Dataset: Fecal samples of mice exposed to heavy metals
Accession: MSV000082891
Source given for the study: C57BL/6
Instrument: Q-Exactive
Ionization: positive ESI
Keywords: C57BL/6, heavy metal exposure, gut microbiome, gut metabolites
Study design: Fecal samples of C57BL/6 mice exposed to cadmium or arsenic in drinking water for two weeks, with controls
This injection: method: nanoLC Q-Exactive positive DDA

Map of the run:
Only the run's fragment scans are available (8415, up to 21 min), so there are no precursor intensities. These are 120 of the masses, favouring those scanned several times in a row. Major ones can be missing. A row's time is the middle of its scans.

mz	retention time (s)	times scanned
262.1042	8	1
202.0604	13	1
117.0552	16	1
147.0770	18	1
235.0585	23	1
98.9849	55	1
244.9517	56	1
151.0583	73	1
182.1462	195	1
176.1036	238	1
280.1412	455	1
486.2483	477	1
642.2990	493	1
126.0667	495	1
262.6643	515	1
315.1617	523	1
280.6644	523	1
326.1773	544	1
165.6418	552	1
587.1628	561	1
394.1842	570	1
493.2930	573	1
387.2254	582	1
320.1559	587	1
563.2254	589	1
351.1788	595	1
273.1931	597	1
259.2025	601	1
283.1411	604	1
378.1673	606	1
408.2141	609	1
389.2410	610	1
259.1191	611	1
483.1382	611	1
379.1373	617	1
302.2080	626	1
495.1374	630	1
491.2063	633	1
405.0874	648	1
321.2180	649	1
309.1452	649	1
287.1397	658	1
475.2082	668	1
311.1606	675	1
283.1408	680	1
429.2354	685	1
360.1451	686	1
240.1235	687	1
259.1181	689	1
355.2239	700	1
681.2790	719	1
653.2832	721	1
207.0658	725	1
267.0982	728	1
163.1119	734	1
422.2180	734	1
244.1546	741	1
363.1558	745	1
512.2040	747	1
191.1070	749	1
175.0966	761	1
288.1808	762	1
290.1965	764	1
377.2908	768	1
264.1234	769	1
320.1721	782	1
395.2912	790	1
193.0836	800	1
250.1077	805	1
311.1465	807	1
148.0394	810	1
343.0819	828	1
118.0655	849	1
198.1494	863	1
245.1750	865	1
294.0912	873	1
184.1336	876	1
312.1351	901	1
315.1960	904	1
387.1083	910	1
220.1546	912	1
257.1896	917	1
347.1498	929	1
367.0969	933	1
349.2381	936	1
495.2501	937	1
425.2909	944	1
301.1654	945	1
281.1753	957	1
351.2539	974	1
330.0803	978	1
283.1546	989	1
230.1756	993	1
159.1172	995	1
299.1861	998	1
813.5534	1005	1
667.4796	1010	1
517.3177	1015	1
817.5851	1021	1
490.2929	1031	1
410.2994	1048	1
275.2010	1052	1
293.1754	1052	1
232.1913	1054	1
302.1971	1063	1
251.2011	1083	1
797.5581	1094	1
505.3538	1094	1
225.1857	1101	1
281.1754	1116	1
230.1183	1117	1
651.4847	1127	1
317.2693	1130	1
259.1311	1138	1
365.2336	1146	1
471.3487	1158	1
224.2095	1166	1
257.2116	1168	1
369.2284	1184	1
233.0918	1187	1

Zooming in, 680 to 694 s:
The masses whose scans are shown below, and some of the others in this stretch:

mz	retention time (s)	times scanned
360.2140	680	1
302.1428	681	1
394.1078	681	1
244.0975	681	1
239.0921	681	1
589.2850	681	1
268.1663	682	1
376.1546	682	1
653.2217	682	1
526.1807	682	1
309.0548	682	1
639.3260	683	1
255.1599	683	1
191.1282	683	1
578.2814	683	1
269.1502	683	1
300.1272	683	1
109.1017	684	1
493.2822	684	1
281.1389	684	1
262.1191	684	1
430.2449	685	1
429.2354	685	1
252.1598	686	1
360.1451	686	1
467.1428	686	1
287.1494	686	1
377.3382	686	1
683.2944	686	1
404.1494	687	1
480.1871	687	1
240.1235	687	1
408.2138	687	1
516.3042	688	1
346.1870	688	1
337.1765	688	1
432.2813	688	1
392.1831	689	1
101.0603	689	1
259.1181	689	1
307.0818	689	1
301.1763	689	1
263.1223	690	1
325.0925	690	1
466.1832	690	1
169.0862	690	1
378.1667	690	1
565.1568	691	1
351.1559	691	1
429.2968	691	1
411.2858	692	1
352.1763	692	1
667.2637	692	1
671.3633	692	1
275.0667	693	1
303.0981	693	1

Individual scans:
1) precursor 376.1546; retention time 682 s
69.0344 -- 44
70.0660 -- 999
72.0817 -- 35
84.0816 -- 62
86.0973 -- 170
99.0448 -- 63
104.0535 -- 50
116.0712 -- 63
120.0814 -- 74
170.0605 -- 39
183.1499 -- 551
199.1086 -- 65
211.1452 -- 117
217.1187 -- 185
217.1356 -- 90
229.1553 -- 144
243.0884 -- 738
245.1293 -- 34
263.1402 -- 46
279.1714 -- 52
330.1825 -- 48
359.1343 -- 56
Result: Small ions: 120.0814 C8H10N+, 116.0712 C5H10NO2+, 99.0448 C5H7O2+, 86.0973 C5H12N+, 84.0816 C5H10N+, 70.0660 C4H8N+. Commonly read as 86.0973 (leucine or isoleucine immonium), 70.0660 (proline immonium), though other structures fit. Tentative formulas, best first: C15H26N3O6S+ 0.42. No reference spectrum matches.

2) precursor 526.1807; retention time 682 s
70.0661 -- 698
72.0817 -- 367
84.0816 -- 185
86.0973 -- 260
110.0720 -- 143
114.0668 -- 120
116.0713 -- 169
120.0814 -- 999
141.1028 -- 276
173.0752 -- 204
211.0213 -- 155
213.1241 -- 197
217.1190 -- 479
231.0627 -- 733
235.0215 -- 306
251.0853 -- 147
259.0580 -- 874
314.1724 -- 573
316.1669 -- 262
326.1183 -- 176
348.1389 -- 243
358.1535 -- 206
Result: Small ions: 141.1028 C7H13N2O+, 120.0814 C8H10N+, 116.0713 C5H10NO2+, 114.0668 C4H8N3O+, 110.0720 C5H8N3+, 86.0973 C5H12N+, 84.0816 C5H10N+, 72.0817 C4H10N+, 70.0661 C4H8N+. Commonly read as 120.0814 (phenylalanine immonium), 86.0973 (leucine or isoleucine immonium), 84.0816 (lysine or pipecolate immonium), though other structures fit. Tentative formulas, best first: C19H33N3O12P+ 0.09. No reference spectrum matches.

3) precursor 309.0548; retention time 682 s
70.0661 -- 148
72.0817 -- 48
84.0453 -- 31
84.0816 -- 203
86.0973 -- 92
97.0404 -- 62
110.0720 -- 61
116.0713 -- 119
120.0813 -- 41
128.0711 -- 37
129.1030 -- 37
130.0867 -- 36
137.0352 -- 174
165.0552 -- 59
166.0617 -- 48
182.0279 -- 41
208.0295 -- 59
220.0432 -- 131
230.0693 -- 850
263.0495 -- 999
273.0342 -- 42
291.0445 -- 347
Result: Ion formula probably C13H13N2O5S+.
Peak assignments: 70.0661: C4H8N+; 97.0404: C4H5N2O+; 120.0813: C8H10N+ loss of C5H3NO5S; 137.0352: C6H5N2O2+ loss of C7H8O3S; 165.0552: C9H9O3+ loss of C4H4N2O2S; 182.0279: C8H8NO2S+ loss of C5H5NO3; 220.0432: C11H10NO2S+ loss of C2H3NO3; 230.0693: C12H10N2O3+•; 263.0495: C12H11N2O3S+ loss of CH2O2; 273.0342: C13H9N2O3S+ loss of 2 H2O; 291.0445: C13H11N2O4S+ loss of H2O

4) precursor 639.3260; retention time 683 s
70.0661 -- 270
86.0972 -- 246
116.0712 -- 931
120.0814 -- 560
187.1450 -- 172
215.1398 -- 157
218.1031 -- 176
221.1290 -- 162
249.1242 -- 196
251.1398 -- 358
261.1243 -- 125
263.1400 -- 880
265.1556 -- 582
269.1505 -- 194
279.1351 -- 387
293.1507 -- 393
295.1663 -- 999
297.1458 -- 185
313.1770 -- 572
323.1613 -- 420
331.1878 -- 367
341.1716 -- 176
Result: Ion C30H47N4O11+, likely [M+H]+ of C30H46N4O11; structure open.
Chance of each structure for C30H46N4O11 [M+H]+: CC(C)CC(NC(=O)C(NCC(=O)C(O)C(O)C(O)CO)C(C)O)C(=O)NC(Cc1ccccc1)C(=O)N1CCCC1C(=O)O (in silico), p=0.18; other, p=0.82
Peak assignments: 70.0661: C4H8N+; 86.0972: C5H12N+; 116.0712: C5H10NO2+; 120.0814: C8H10N+; 187.1450: C9H19N2O2+; 215.1398: C10H19N2O3+; 218.1031: C9H16NO5+; 221.1290: C12H17N2O2+; 249.1242: C13H17N2O3+; 251.1398: C13H19N2O3+; 261.1243: C14H17N2O3+; 263.1400: C14H19N2O3+; 265.1556: C14H21N2O3+; 269.1505: C13H21N2O4+; 279.1351: C14H19N2O4+; 293.1507: C15H21N2O4+; 295.1663: C15H23N2O4+; 297.1458: C14H21N2O5+; 313.1770: C15H25N2O5+; 323.1613: C16H23N2O5+; 331.1878: C15H27N2O6+; 341.1716: C16H25N2O6+

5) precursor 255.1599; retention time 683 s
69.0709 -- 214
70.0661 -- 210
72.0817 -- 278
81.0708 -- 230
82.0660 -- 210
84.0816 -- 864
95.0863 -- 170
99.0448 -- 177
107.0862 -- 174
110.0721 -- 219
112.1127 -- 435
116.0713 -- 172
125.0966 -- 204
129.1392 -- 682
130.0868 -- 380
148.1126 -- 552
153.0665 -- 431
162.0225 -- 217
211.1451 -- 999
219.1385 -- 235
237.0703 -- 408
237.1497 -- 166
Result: Neutral losses: H2O to 237.1497, 2 H2O to 219.1385. Small ions: 148.1126 C10H14N+, 129.1392 C7H17N2+, 125.0966 C8H13O+, 112.1127 C7H14N+, 110.0721 C5H8N3+, 107.0862 C8H11+, 99.0448 C5H7O2+, 95.0863 C7H11+, 84.0816 C5H10N+, 82.0660 C5H8N+, 81.0708 C6H9+, 72.0817 C4H10N+, 70.0661 C4H8N+, 69.0709 C5H9+. Commonly read as 110.0721 (histidine immonium), 84.0816 (lysine or pipecolate immonium), 70.0661 (proline immonium), though other structures fit. No confident formula. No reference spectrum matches.

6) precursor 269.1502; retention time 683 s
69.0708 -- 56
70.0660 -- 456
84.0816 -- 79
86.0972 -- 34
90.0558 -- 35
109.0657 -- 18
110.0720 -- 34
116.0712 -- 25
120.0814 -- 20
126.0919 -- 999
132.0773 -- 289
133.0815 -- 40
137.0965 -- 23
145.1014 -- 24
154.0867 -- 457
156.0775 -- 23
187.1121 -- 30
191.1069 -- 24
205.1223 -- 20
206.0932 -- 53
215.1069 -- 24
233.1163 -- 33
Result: Ion C13H21N2O4+, likely [M+H]+ of C13H20N2O4; structure open.
Chance of each structure for C13H20N2O4 [M+H]+: CCC(=O)N1CCCC1C(=O)N1CCCC1C(=O)O (in silico), p=0.18; other, p=0.82
Peak assignments: 69.0708: C5H9+; 70.0660: C4H8N+ loss of C9H13NO4; 84.0816: C5H10N+ loss of C8H11NO4; 126.0919: C7H12NO+ loss of C6H9NO3; 154.0867: C8H12NO2+ loss of C5H9NO2

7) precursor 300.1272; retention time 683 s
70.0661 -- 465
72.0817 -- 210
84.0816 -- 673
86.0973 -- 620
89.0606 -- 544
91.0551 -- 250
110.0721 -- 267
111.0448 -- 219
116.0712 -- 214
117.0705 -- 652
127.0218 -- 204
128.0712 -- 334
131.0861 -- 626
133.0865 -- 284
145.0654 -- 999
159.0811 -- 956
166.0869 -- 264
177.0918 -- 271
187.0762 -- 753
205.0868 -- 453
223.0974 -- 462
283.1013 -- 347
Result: Level 4: C14H22NO4S+.
Peak assignments: 70.0661: C4H8N+; 72.0817: C4H10N+; 84.0816: C5H10N+; 86.0973: C5H12N+; 91.0551: C7H7+; 111.0448: C6H7O2+ loss of C8H15NO2S; 116.0712: C5H10NO2+ loss of C9H12O2S; 117.0705: C9H9+ loss of C5H13NO4S; 127.0218: C6H7OS+ loss of C8H15NO3; 128.0712: C6H10NO2+ loss of C8H12O2S; 131.0861: C10H11+ loss of C4H11NO4S; 145.0654: C10H9O+; 159.0811: C11H11O+; 166.0869: C9H12NO2+ loss of C5H10O2S; 177.0918: C11H13O2+ loss of C3H9NO2S; 187.0762: C12H11O2+; 205.0868: C12H13O3+; 223.0974: C12H15O4+ loss of C2H7NS; 283.1013: C14H19O4S+ loss of NH3

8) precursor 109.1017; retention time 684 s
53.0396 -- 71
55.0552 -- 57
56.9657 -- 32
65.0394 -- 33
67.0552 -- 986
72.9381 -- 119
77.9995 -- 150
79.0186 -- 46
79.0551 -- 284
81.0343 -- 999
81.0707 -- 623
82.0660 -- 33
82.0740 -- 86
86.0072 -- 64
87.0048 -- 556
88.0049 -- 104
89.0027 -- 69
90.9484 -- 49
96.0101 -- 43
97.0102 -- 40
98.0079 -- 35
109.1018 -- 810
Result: Ion formula C8H13+; adduct and structure open. Possibly formed in the source.

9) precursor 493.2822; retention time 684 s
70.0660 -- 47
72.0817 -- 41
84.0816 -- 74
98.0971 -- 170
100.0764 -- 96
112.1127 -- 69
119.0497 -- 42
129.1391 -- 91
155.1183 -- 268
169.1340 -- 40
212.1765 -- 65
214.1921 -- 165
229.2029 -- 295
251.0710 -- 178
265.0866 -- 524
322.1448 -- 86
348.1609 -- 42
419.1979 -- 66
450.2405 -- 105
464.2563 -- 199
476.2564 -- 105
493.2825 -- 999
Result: [M+H]+ of C28H36N4O4; a weak lead is O=C1C2c3cc(ccc3OC2c2ccc(O)cc2)C2CC(O)=NCCCN1CCCCNCCCN2 or something close to it. Likely class: 2-arylbenzofuran flavonoids.
Chance of each structure for C28H36N4O4 [M+H]+: O=C1C2c3cc(ccc3OC2c2ccc(O)cc2)C2CC(O)=NCCCN1CCCCNCCCN2, p=0.35; O=C1CC2NCCCNCCCCN(CCCN1)C(=O)C=Cc1ccc(O)c(c1)Oc1ccc2cc1, p=0.12; O=C1CC2NCCCNCCCCN(CCCN1)C(=O)C1c3c(cccc32)OC1c1ccc(O)cc1, p=0.11; O=C1CC2NCCCCNCCCN(CCCN1)C(=O)C1c3cc2ccc3OC1c1ccc(O)cc1, p=0.06; other, p=0.36
Peak assignments: 70.0660: C4H8N+; 72.0817: C4H10N+; 84.0816: C5H10N+; 98.0971: C6H12N+; 100.0764: C5H10NO+; 112.1127: C7H14N+; 119.0497: C8H7O+; 129.1391: C7H17N2+; 155.1183: C8H15N2O+; 169.1340: C9H17N2O+; 212.1765: C11H22N3O+; 214.1921: C11H24N3O+; 229.2029: C11H25N4O+; 251.0710: C16H11O3+; 265.0866: C17H13O3+; 322.1448: C20H20NO3+ loss of C8H17N3O; 348.1609: C22H22NO3+ loss of C6H15N3O; 419.1979: C25H27N2O4+ loss of C3H10N2; 450.2405: C26H32N3O4+ loss of C2H5N; 464.2563: C27H34N3O4+ loss of CH3N; 476.2564: C28H34N3O4+ loss of NH3; 493.2825: C28H37N4O4+ precursor

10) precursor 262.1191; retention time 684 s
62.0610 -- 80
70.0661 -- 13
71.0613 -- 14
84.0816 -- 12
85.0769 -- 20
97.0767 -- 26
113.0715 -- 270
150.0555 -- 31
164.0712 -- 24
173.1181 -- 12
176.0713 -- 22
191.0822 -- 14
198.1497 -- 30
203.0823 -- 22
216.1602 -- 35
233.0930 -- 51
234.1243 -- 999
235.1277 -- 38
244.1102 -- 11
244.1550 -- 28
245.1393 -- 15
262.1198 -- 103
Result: Ion C13H16N3O3+, likely [M+H]+ of C13H15N3O3; structure open. Likely class: Azolidines.
Peak assignments: 62.0610: C2H8NO+; 113.0715: C5H9N2O+ loss of C8H7NO2; 233.0930: C12H13N2O3+ loss of CH3N; 234.1243: C12H16N3O2+ loss of CO; 262.1198: C13H16N3O3+ precursor

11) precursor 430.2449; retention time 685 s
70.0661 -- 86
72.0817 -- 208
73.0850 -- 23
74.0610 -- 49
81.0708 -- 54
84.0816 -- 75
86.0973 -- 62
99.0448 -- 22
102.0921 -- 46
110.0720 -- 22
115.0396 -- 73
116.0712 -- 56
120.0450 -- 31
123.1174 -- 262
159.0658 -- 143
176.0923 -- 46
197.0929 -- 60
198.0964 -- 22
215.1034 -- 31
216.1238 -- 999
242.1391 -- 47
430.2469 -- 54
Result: Ion formula probably C21H36NO8+.
Chance of each structure for C21H35NO8 [M+H]+: CC1(C)CC(OC(=O)CCCC(=O)O)CC(C)(C)N1CCOC(=O)CCCC(=O)O (in silico), p=0.14; other, p=0.86
Peak assignments: 70.0661: C4H8N+; 72.0817: C4H10N+; 74.0610: C3H8NO+; 81.0708: C6H9+; 84.0816: C5H10N+; 86.0973: C5H12N+; 102.0921: C5H12NO+; 115.0396: C5H7O3+; 116.0712: C5H10NO2+; 123.1174: C9H15+; 159.0658: C7H11O4+; 176.0923: C7H14NO4+; 216.1238: C10H18NO4+; 242.1391: C12H20NO4+ loss of C9H16O4; 430.2469: C21H36NO8+ precursor

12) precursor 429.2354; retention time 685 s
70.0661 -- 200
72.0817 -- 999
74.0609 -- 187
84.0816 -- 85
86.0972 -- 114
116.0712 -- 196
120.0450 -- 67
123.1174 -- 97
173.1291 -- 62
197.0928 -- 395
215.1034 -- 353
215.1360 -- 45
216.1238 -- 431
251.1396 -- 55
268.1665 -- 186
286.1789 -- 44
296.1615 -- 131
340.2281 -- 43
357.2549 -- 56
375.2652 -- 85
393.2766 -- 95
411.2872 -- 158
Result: Ion C19H33N4O7+, likely [M+H]+ of C19H32N4O7; structure open.
Chance of each structure for C19H32N4O7 [M+H]+: CC(=O)NC(C)C(=O)NC(C(=O)NC(C(=O)N1CCCC1C(=O)O)C(C)C)C(C)O (in silico), p=0.13; other, p=0.87
Peak assignments: 70.0661: C4H8N+; 72.0817: C4H10N+; 74.0609: C3H8NO+; 84.0816: C5H10N+; 86.0972: C5H12N+; 116.0712: C5H10NO2+; 120.0450: C7H6NO+; 123.1174: C9H15+; 173.1291: C8H17N2O2+; 197.0928: C9H13N2O3+; 215.1034: C9H15N2O4+; 216.1238: C10H18NO4+; 251.1396: C13H19N2O3+ loss of C6H14N2O4; 268.1665: C13H22N3O3+ loss of C6H11NO4; 296.1615: C14H22N3O4+ loss of C5H11NO3

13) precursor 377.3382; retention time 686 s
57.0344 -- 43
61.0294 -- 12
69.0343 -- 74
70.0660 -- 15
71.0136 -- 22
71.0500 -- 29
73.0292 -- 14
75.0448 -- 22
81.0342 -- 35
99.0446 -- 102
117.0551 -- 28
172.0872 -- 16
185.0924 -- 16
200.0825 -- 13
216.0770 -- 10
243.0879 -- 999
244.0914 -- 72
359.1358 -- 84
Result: Small ions: 99.0446 C5H7O2+, 69.0343 C4H5O+. No confident formula. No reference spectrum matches.

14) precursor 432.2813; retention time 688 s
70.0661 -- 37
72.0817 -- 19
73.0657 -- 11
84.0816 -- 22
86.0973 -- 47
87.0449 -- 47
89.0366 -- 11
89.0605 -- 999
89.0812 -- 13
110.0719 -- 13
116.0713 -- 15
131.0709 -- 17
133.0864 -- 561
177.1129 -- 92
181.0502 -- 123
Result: [M+NH4]+ of C18H38O10: Nonaethylene glycol, OCCOCCOCCOCCOCCOCCOCCOCCOCCO, or an isomer much like it.
Chance of each structure for C18H38O10 [M+NH4]+: Nonaethylene glycol, OCCOCCOCCOCCOCCOCCOCCOCCOCCO, p=0.43; other, p=0.57
Peak assignments: 87.0449: C4H7O2+; 89.0605: C4H9O2+; 133.0864: C6H13O3+; 177.1129: C8H17O4+; 181.0502: C9H9O4+

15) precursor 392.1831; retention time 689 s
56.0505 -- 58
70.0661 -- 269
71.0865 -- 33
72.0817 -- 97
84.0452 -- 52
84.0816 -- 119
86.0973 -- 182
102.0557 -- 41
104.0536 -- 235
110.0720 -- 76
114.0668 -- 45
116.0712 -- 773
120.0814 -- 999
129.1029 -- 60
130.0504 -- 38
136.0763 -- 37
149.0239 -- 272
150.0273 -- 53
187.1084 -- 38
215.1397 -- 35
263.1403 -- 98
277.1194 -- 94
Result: Ion C19H26N3O6+, likely [M+H]+ of C19H25N3O6; structure open. Likely class: Carboxylic acids and derivatives.
Peak assignments: 56.0505: C3H6N+; 70.0661: C4H8N+; 72.0817: C4H10N+; 84.0452: C4H6NO+; 84.0816: C5H10N+; 86.0973: C5H12N+; 102.0557: C4H8NO2+; 110.0720: C5H8N3+; 114.0668: C4H8N3O+; 116.0712: C5H10NO2+; 120.0814: C8H10N+; 129.1029: C6H13N2O+; 149.0239: C8H5O3+; 263.1403: C14H19N2O3+ loss of C5H7NO3; 277.1194: C14H17N2O4+ loss of C5H9NO2

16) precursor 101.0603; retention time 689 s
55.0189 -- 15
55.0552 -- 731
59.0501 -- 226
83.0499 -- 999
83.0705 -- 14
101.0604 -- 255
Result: Ion C5H9O2+, likely [M+H]+ of C5H8O2; structure open. Likely class: Lactones.
Chance of each structure for C5H8O2 [M+H]+: 5-valerolactone, O=C1CCCCO1, p=0.47; pent-2-enoic acid, CCC=CC(=O)O, p=0.09; 4-ethyloxetan-2-one, CCC1CC(=O)O1, p=0.05; other, p=0.39
Peak assignments: 55.0552: C4H7+ loss of CH2O2; 59.0501: C3H7O+ loss of C2H2O; 83.0499: C5H7O+ loss of H2O; 101.0604: C5H9O2+ precursor

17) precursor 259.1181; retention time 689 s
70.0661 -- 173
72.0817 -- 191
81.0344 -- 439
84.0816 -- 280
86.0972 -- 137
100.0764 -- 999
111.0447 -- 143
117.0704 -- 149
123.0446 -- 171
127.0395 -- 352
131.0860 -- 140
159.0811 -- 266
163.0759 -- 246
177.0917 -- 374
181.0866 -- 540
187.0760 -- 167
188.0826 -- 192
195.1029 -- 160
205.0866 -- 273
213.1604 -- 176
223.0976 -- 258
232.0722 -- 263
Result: Neutral losses: 2 H2O to 223.0976, 3 H2O to 205.0866, CH2O2 + H2O to 195.1029. Small ions: 127.0395 C6H7O3+, 123.0446 C7H7O2+, 111.0447 C6H7O2+, 100.0764 C5H10NO+, 86.0972 C5H12N+, 84.0816 C5H10N+, 81.0344 C5H5O+, 72.0817 C4H10N+, 70.0661 C4H8N+. Commonly read as 84.0816 (lysine or pipecolate immonium), 70.0661 (proline immonium), though other structures fit. No confident formula. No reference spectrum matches.

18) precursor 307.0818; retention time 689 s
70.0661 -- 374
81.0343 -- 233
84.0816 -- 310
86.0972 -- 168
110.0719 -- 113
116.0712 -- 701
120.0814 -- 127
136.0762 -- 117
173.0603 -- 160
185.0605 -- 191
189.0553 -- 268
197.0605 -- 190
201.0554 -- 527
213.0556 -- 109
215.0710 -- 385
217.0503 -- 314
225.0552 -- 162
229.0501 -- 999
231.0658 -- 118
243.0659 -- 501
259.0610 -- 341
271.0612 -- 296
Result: Neutral losses: 2 H2O to 271.0612, CH2O2 + H2O to 243.0659. Small ions: 136.0762 C8H10NO+, 120.0814 C8H10N+, 116.0712 C5H10NO2+, 110.0719 C5H8N3+, 86.0972 C5H12N+, 84.0816 C5H10N+, 81.0343 C5H5O+, 70.0661 C4H8N+. Commonly read as 86.0972 (leucine or isoleucine immonium), 84.0816 (lysine or pipecolate immonium), 70.0661 (proline immonium), though other structures fit. No confident formula. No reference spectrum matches.

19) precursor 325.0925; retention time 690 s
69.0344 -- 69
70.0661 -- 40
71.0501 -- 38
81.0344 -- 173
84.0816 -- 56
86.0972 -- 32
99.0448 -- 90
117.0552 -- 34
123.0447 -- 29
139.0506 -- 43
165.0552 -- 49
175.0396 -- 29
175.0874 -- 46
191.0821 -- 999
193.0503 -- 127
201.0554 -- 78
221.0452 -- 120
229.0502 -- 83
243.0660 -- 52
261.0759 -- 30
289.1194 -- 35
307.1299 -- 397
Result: Neutral losses: C5H8O4 to 193.0503. Small ions: 99.0448 C5H7O2+, 84.0816 C5H10N+, 81.0344 C5H5O+, 69.0344 C4H5O+. No confident formula. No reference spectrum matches.

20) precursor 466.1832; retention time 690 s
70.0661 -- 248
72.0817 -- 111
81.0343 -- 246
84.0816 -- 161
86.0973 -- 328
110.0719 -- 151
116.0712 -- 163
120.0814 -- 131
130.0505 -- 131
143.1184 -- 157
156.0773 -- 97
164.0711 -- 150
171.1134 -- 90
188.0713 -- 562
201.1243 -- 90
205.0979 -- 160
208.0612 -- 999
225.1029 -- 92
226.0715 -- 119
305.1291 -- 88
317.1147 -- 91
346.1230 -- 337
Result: Ion C21H28N3O9+, likely [M+H]+ of C21H27N3O9; structure open.
Peak assignments: 70.0661: C4H8N+; 72.0817: C4H10N+; 81.0343: C5H5O+; 84.0816: C5H10N+; 86.0973: C5H12N+; 110.0719: C5H8N3+; 116.0712: C5H10NO2+; 120.0814: C8H10N+; 130.0505: C5H8NO3+; 143.1184: C7H15N2O+; 156.0773: C6H10N3O2+; 164.0711: C9H10NO2+; 171.1134: C8H15N2O2+; 188.0713: C11H10NO2+; 201.1243: C9H17N2O3+; 205.0979: C11H13N2O2+; 208.0612: C10H10NO4+; 225.1029: C14H13N2O+; 226.0715: C10H12NO5+; 305.1291: C19H17N2O2+; 317.1147: C16H17N2O5+ loss of C5H11NO4

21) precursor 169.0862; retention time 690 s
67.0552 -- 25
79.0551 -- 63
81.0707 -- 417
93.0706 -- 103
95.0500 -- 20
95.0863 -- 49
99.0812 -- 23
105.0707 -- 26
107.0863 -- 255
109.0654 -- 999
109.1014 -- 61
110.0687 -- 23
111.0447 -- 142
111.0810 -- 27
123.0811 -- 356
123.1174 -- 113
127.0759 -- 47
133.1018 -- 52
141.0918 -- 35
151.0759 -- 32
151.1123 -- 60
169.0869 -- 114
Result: Ion formula C9H13O3+; adduct and structure open.
Peak assignments: 79.0551: C6H7+ loss of C3H6O3; 81.0707: C6H9+ loss of C3H4O3; 93.0706: C7H9+ loss of C2H4O3; 95.0863: C7H11+ loss of C2H2O3; 107.0863: C8H11+ loss of CH2O3; 109.0654: C7H9O+ loss of C2H4O2; 111.0447: C6H7O2+ loss of C3H6O; 123.0811: C8H11O+ loss of CH2O2; 127.0759: C7H11O2+ loss of C2H2O; 169.0869: C9H13O3+ precursor

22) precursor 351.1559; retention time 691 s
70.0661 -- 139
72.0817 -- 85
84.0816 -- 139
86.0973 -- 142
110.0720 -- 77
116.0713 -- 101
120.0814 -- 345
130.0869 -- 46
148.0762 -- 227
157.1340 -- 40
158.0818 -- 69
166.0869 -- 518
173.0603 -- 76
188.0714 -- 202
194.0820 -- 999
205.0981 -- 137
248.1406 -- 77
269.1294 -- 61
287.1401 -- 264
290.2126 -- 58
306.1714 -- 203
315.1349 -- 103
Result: Ion C17H23N2O6+, likely [M+H]+ of C17H22N2O6; structure open.
Peak assignments: 70.0661: C4H8N+; 72.0817: C4H10N+; 84.0816: C5H10N+; 86.0973: C5H12N+; 116.0713: C5H10NO2+; 120.0814: C8H10N+; 130.0869: C6H12NO2+; 148.0762: C9H10NO+; 158.0818: C7H12NO3+ loss of C10H11NO3; 166.0869: C9H12NO2+ loss of C8H11NO4; 173.0603: C11H9O2+ loss of C6H14N2O4; 188.0714: C11H10NO2+ loss of C6H13NO4; 194.0820: C10H12NO3+ loss of C7H11NO3; 205.0981: C11H13N2O2+ loss of C6H10O4; 269.1294: C16H17N2O2+; 287.1401: C16H19N2O3+ loss of CH2O2 + H2O; 315.1349: C17H19N2O4+ loss of 2 H2O

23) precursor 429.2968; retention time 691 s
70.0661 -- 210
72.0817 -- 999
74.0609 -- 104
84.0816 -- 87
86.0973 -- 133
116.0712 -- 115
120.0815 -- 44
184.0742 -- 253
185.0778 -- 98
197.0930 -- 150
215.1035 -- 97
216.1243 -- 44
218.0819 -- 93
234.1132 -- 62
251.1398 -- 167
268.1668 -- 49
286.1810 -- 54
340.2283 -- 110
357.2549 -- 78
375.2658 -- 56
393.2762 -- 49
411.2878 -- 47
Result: Ion C22H41N2O6+, likely [M+H]+ of C22H40N2O6; structure open.
Peak assignments: 70.0661: C4H8N+; 72.0817: C4H10N+; 74.0609: C3H8NO+; 84.0816: C5H10N+; 86.0973: C5H12N+; 116.0712: C5H10NO2+; 120.0815: C8H10N+; 197.0930: C9H13N2O3+; 215.1035: C9H15N2O4+; 216.1243: C10H18NO4+; 218.0819: C12H12NO3+; 234.1132: C13H16NO3+; 340.2283: C22H30NO2+; 357.2549: C22H33N2O2+; 375.2658: C22H35N2O3+ loss of 3 H2O; 393.2762: C22H37N2O4+ loss of 2 H2O; 411.2878: C22H39N2O5+ loss of H2O

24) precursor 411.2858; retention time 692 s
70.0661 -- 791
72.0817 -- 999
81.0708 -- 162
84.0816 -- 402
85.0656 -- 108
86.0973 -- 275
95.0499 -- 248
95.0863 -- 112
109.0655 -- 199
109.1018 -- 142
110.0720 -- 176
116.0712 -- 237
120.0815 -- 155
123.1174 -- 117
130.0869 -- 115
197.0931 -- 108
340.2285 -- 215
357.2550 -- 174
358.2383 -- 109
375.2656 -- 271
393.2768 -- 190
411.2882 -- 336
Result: Ion formula C22H39N2O5+; adduct and structure open. Another ion of the same compound would help confirm this.
Peak assignments: 70.0661: C4H8N+; 72.0817: C4H10N+; 81.0708: C6H9+; 84.0816: C5H10N+; 85.0656: C5H9O+; 86.0973: C5H12N+; 95.0499: C6H7O+; 95.0863: C7H11+; 109.0655: C7H9O+; 109.1018: C8H13+; 116.0712: C5H10NO2+; 120.0815: C8H10N+; 123.1174: C9H15+; 130.0869: C6H12NO2+; 197.0931: C9H13N2O3+; 340.2285: C22H30NO2+; 357.2550: C22H33N2O2+ loss of 3 H2O; 358.2383: C22H32NO3+ loss of 2 H2O + NH3; 375.2656: C22H35N2O3+ loss of 2 H2O; 393.2768: C22H37N2O4+ loss of H2O; 411.2882: C22H39N2O5+ precursor

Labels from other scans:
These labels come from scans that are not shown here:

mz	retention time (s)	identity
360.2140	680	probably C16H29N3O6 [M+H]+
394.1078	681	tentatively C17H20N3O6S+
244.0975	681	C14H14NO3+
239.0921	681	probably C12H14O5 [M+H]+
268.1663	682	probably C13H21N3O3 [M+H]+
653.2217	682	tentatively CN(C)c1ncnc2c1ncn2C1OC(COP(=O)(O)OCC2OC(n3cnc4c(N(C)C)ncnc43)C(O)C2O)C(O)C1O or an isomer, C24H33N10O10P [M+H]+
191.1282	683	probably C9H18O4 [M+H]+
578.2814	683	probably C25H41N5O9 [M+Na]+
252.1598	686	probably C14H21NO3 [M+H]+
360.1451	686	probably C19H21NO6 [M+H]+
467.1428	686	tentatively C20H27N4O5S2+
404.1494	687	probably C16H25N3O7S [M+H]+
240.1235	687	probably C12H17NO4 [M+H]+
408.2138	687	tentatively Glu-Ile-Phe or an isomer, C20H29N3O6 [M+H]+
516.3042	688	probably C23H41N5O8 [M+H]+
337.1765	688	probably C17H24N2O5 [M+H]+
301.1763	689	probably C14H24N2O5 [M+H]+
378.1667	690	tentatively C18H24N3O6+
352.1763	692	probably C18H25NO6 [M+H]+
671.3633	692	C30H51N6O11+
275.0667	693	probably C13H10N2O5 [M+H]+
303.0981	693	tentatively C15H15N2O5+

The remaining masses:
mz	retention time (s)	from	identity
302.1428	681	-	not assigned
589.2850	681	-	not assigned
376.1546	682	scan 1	not assigned
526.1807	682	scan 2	not assigned
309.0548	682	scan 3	tentatively C13H13N2O5S+
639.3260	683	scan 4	probably C30H46N4O11 [M+H]+
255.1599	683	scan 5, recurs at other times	not assigned (perhaps background, or a peak's tail)
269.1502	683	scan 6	probably C13H20N2O4 [M+H]+
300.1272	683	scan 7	C14H22NO4S+
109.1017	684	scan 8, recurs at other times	probably C8H13+ (perhaps background, or a peak's tail)
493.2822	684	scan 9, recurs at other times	tentatively O=C1C2c3cc(ccc3OC2c2ccc(O)cc2)C2CC(O)=NCCCN1CCCCNCCCN2 or an isomer, C28H36N4O4 [M+H]+ (perhaps background, or a peak's tail)
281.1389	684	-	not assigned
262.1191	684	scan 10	probably C13H15N3O3 [M+H]+
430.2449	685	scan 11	tentatively C21H36NO8+
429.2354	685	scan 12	probably C19H32N4O7 [M+H]+
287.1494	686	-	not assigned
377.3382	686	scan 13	not assigned
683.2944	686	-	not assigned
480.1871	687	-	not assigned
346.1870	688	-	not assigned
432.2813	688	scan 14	Nonaethylene glycol or an isomer, C18H38O10 [M+NH4]+, usually a lab contaminant
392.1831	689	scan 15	probably C19H25N3O6 [M+H]+
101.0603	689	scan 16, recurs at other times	probably C5H8O2 [M+H]+ (perhaps background, or a peak's tail)
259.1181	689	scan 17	not assigned
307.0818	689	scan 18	not assigned
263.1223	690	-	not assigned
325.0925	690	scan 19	not assigned
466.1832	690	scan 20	probably C21H27N3O9 [M+H]+
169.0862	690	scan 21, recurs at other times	C9H13O3+ (perhaps background, or a peak's tail)
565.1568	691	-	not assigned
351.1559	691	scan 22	probably C17H22N2O6 [M+H]+
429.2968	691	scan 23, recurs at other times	probably C22H40N2O6 [M+H]+ (perhaps background, or a peak's tail)
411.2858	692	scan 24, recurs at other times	probably C22H39N2O5+ (perhaps background, or a peak's tail)
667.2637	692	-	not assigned